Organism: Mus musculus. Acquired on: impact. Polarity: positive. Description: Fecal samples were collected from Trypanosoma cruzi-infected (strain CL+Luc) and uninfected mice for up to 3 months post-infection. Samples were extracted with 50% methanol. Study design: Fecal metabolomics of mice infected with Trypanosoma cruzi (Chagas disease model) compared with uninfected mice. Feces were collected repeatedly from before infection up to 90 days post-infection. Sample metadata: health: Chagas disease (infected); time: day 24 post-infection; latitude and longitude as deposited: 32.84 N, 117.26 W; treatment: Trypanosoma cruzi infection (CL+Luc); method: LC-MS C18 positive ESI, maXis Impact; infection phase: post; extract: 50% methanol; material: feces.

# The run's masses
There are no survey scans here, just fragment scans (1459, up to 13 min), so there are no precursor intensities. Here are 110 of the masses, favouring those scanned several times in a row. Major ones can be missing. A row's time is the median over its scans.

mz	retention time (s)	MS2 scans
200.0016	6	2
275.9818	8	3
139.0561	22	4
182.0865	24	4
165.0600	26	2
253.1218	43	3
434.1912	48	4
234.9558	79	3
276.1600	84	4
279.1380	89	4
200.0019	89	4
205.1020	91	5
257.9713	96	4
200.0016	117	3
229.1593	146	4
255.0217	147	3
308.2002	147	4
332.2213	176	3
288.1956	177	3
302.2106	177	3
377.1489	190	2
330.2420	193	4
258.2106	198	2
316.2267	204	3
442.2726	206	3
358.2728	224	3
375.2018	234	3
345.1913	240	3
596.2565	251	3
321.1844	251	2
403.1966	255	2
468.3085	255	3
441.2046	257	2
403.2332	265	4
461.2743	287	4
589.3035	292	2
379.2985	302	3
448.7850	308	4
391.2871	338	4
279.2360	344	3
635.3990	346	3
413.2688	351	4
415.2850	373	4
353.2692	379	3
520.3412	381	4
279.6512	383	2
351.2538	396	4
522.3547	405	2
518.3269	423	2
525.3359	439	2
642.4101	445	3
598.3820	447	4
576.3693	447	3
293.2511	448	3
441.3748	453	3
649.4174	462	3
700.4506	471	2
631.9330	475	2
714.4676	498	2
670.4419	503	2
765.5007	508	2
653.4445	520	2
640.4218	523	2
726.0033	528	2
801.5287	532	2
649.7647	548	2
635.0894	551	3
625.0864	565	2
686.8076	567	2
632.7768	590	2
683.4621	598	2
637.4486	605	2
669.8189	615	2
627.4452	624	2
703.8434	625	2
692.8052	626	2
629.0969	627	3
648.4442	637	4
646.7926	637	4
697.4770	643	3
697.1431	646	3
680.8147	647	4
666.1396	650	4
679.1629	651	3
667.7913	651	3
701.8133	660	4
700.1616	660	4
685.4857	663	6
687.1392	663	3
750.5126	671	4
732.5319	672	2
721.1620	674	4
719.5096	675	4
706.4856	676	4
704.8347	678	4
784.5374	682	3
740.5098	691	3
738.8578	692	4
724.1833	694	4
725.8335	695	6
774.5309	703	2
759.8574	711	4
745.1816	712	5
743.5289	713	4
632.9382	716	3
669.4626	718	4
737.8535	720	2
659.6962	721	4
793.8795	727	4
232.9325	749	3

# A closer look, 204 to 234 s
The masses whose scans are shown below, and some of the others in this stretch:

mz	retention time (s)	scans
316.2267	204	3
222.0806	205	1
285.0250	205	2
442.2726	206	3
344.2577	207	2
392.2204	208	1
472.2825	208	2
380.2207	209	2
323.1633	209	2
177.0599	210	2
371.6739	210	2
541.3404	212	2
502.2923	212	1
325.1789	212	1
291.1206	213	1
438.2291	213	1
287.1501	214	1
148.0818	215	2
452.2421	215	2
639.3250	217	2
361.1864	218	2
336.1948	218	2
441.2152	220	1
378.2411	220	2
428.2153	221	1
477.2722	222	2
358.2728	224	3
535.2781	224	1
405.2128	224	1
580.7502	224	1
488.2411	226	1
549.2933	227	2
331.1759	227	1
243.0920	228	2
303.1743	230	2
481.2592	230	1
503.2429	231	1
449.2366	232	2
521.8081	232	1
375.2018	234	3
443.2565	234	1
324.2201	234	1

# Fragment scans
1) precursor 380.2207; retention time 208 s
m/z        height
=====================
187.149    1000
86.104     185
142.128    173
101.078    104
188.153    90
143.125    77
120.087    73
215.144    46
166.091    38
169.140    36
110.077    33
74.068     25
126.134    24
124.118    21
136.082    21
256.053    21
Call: C19H30N3O5+; most likely C19H29N3O5 as [M+H]+. No structure assigned. Likely class: Polypeptides.
Structure candidates for C19H29N3O5 [M+H]+, most likely first:
Thr-Leu-Phe, CC(C)CC(NC(=O)C(N)C(C)O)C(=O)NC(Cc1ccccc1)C(=O)O, p=12%
Thr-Ile-Phe, CCC(C)C(NC(=O)C(N)C(C)O)C(=O)NC(Cc1ccccc1)C(=O)O, p=11%
something else, p=77%
Peak formulas, by exact mass:
187.149: C14H19+
215.144: C15H19O+

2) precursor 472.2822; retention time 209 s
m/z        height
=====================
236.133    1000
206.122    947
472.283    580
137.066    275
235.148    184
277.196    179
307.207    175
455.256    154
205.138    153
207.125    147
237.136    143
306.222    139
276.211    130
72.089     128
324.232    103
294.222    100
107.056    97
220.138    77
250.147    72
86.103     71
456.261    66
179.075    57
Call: Tentative composition C26H38N3O5+.
Structure candidates for C26H37N3O5 [M+H]+, most likely first:
COc1cc(CCC(=O)NCCCN(CCCCN)C(=O)CCc2ccc(O)cc2)ccc1O (in silico), p=7%
COc1cc(CCC(=O)NCCCCNCCCNC(=O)CCc2ccc(O)cc2)ccc1O (in silico), p=3%
something else, p=90%
Peak formulas, by exact mass:
235.148: C18H19+
250.147: C14H20NO3+
277.196: C21H25+
307.207: C22H27O+
455.256: C26H35N2O5+
472.283: C26H38N3O5+ precursor

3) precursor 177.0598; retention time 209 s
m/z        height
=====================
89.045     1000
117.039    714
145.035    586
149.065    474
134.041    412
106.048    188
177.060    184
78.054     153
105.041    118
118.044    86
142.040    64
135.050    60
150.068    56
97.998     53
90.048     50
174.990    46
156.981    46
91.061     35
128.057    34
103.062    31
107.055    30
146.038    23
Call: Tentative composition C7H13O3S+. A better scan would help confirm this. Much of the strong signal is not assigned to this ion.

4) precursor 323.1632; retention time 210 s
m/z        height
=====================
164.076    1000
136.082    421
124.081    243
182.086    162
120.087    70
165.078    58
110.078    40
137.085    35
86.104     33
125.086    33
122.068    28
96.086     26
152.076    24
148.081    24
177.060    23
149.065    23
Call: Tentative composition C16H23N2O5+. A better scan would help confirm this. Much of the strong signal is not assigned to this ion.

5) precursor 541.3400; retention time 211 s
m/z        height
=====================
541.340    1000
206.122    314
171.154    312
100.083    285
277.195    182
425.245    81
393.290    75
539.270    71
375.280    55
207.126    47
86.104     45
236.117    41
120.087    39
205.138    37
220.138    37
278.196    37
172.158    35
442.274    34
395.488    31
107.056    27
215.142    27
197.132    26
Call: Tentative composition C30H45N4O5+. A better scan would help confirm this.

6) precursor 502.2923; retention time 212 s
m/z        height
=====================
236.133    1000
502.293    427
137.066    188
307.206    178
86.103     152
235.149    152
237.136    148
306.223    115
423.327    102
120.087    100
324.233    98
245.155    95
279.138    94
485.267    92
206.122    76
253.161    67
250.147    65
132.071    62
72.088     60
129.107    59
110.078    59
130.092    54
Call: Tentative composition C27H40N3O6+.
Structure candidates for C27H39N3O6 [M+H]+, most likely first:
COc1cc(CCC(=O)NCCCN(CCCCN)C(=O)CCc2ccc(O)c(OC)c2)ccc1O (in silico), p=9%
COc1cc(CCC(=O)NCCCCNCCCNC(=O)CCc2ccc(O)c(OC)c2)ccc1O (in silico), p=4%
something else, p=87%
Peak formulas, by exact mass:
235.149: C18H19+
245.155: C16H21O2+
250.147: C14H20NO3+
253.161: C18H21O+
306.223: C22H28N+
324.233: C22H30NO+
485.267: C27H37N2O6+
502.293: C27H40N3O6+ precursor

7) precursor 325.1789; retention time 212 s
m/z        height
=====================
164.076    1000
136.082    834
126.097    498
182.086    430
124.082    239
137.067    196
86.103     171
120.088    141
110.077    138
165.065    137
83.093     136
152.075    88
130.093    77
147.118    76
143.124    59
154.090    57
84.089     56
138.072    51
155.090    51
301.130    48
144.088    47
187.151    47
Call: Tentative composition C16H25N2O5+. The call may need more than this one scan. Much of the strong signal is not assigned to this ion.

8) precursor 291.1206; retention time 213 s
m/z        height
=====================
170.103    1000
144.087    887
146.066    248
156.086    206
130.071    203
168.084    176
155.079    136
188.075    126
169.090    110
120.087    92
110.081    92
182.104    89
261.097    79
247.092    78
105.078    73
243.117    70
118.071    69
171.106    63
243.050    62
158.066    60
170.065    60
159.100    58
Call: Tentative composition C15H19N2O2S+. A better scan would help confirm this. Much of the strong signal is not assigned to this ion.

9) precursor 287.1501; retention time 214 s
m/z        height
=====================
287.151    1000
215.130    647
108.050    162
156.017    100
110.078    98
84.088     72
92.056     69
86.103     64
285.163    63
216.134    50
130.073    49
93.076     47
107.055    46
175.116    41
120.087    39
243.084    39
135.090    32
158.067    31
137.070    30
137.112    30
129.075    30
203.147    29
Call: C12H24NaO6+; most likely C12H24O6 as [M+Na]+. No structure assigned. Likely class: Carboxylic acids and derivatives. A better scan would help confirm this.
Structure candidates for C12H24O6 [M+Na]+, most likely first:
3-[2-[2-(2-propoxyethoxy)ethoxy]ethoxy]propanoic acid, CCCOCCOCCOCCOCCC(=O)O, p=39%
something else, p=61%
Peak formulas, by exact mass:
215.130: C11H19O4+
243.084: C9H16NaO6+
287.151: C12H24NaO6+ precursor

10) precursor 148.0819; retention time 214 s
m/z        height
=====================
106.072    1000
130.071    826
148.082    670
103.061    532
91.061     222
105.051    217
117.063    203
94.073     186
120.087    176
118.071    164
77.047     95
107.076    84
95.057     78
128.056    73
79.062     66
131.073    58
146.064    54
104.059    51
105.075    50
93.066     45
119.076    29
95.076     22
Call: Losses from the precursor: H2O to 130.071, CO to 120.087, C2H2O to 106.072, CH3NO to 103.061.

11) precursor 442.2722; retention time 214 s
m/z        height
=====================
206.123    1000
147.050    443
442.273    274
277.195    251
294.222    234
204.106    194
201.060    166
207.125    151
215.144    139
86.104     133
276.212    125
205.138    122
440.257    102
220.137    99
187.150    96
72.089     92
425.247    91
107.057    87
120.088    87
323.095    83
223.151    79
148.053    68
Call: Ion formula C25H36N3O4+; adduct and structure open. A better scan would help confirm this. Much of the strong signal is not assigned to this ion.

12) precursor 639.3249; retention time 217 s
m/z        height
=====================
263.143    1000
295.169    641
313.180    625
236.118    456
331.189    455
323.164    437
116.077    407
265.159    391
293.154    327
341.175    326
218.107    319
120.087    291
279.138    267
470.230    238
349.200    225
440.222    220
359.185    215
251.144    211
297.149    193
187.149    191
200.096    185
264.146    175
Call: Tentative composition C30H47N4O11+.
Structure candidates for C30H46N4O11 [M+H]+, most likely first:
CC(C)CC(NC(=O)C(NCC(=O)C(O)C(O)C(O)CO)C(C)O)C(=O)NC(Cc1ccccc1)C(=O)N1CCCC1C(=O)O (in silico), p=14%
something else, p=86%
Peak formulas, by exact mass:
187.149: C14H19+
236.118: C15H14N3+
251.144: C18H19O+
331.189: C15H27N2O6+

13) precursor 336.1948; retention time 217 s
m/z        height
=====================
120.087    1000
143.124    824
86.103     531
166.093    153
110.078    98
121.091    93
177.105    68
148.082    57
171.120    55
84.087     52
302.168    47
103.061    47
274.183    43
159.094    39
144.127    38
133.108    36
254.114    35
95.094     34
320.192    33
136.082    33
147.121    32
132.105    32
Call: Ion formula C17H26N3O4+; adduct and structure open. Much of the strong signal is not assigned to this ion.

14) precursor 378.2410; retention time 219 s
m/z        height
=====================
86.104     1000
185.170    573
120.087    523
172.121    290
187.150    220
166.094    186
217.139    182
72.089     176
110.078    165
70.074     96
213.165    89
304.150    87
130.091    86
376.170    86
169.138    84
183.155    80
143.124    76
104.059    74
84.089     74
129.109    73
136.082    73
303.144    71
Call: Tentative composition C20H32N3O4+. Much of the strong signal is not assigned to this ion.

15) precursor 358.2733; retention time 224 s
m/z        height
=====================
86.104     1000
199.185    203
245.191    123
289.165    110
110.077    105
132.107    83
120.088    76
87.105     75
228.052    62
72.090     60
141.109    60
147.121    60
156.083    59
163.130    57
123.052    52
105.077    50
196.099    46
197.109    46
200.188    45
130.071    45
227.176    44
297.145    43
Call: Tentative composition C18H36N3O4+. Much of the strong signal is not assigned to this ion.

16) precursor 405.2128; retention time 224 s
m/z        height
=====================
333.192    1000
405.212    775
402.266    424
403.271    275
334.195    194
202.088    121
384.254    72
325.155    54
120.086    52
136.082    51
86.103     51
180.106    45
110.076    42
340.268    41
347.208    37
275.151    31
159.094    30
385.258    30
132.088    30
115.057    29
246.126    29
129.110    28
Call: C17H34NaO9+; most likely C17H34O9 as [M+Na]+. No structure assigned.

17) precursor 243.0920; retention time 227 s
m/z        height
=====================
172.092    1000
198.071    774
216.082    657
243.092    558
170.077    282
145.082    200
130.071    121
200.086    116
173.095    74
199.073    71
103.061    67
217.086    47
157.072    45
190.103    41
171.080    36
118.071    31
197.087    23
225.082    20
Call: Tentative composition C17H11N2+. Possibly formed in the source. Much of the strong signal is not assigned to this ion.

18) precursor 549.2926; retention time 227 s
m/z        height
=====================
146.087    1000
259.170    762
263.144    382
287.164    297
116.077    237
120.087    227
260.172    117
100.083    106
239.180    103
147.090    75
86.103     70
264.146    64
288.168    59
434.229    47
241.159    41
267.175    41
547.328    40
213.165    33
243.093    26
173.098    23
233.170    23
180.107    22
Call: Tentative composition C27H41N4O8+.

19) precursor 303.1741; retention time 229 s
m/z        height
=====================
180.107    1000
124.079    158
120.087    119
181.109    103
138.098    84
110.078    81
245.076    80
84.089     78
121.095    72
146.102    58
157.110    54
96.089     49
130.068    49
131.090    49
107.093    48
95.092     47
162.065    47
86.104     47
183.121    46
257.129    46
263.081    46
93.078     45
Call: Tentative composition C17H23N2O3+. A better scan would help confirm this. Much of the strong signal is not assigned to this ion.

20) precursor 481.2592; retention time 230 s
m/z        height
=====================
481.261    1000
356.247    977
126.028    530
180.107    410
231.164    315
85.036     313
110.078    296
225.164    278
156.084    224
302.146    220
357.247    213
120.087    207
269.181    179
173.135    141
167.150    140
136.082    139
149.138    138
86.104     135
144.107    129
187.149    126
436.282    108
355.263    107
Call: C21H41N2O8S+; most likely C21H40N2O8S as [M+H]+. No structure assigned. Likely class: Fatty Acyls. A better scan would help confirm this.
Structure candidates for C21H40N2O8S [M+H]+, most likely first:
C[N+](C)(C)CC(CC(=O)[O-])OC(=O)CCCCCCCCCCC(=O)NCCS(=O)(=O)O (in silico), p=18%
something else, p=82%
Peak formulas, by exact mass:
156.084: C8H14NS+
173.135: C13H17+
180.107: C7H18NO2S+
187.149: C14H19+
225.164: C17H21+
302.146: C14H24NO4S+
355.263: C19H35N2O4+
356.247: C19H34NO5+

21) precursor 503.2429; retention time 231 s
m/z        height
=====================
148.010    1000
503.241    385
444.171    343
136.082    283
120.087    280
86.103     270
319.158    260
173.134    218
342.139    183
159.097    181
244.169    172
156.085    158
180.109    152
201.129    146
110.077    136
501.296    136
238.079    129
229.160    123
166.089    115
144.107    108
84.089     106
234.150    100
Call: Appears at about the same time as scan 20, and together they fit one molecule, C21H40N2O8S, as [M+H]+ there and [M+Na]+ here. The ion is then C21H40N2NaO8S+.
Structure candidates for C21H40N2O8S [M+Na]+, most likely first:
C[N+](C)(C)CC(CC(=O)[O-])OC(=O)CCCCCCCCCCC(=O)NCCS(=O)(=O)O (in silico), p=18%
something else, p=82%
Peak formulas, by exact mass:
156.085: C8H14NS+
159.097: C7H15N2S+
166.089: C6H16NO2S+
173.134: C13H17+
201.129: C14H17O+
229.160: C16H21O+
342.139: C14H25NNaO5S+
444.171: C18H31NNaO8S+

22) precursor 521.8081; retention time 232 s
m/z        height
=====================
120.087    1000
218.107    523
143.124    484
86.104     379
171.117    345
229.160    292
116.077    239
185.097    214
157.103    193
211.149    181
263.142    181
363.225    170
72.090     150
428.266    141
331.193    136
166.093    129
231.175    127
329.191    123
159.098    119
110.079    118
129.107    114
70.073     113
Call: By mass alone: 157.103 C12H13+.

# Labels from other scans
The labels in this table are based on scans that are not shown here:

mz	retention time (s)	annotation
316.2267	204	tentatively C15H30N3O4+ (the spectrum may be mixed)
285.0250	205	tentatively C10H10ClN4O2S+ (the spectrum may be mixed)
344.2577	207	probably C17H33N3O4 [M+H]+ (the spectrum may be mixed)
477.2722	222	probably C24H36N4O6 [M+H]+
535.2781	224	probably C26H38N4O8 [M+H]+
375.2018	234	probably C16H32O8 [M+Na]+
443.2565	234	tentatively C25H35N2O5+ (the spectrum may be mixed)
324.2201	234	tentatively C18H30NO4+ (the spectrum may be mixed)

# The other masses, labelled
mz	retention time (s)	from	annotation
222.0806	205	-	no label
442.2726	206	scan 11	probably C25H36N3O4+ (the spectrum may be mixed)
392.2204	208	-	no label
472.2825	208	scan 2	tentatively C26H38N3O5+
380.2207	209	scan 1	probably C19H29N3O5 [M+H]+
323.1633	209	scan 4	tentatively C16H23N2O5+ (the spectrum may be mixed)
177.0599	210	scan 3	tentatively C7H13O3S+ (the spectrum may be mixed)
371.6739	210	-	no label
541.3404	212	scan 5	tentatively C30H45N4O5+
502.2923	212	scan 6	tentatively C27H40N3O6+
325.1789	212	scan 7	tentatively C16H25N2O5+ (the spectrum may be mixed)
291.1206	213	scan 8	tentatively C15H19N2O2S+ (the spectrum may be mixed)
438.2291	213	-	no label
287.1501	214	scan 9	probably C12H24O6 [M+Na]+
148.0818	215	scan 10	no label
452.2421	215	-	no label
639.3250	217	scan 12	tentatively C30H47N4O11+
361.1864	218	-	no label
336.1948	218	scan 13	probably C17H26N3O4+ (the spectrum may be mixed)
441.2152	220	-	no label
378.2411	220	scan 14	tentatively C20H32N3O4+ (the spectrum may be mixed)
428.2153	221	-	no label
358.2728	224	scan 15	tentatively C18H36N3O4+ (the spectrum may be mixed)
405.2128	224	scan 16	probably C17H34O9 [M+Na]+
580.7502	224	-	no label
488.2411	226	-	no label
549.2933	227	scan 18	tentatively C27H41N4O8+
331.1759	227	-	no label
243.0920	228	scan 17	tentatively C17H11N2+ (the spectrum may be mixed)
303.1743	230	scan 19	tentatively C17H23N2O3+ (the spectrum may be mixed)
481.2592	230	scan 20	probably C21H40N2O8S [M+H]+
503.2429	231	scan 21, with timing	probably [M+Na]+ of the molecule that gives 481.2592 (C21H40N2O8S)
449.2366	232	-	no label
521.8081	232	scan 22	no label

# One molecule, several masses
- At 230 s, 2 masses probably come from one molecule, C21H40N2O8S: 481.2592 [M+H]+ and 503.2429 [M+Na]+.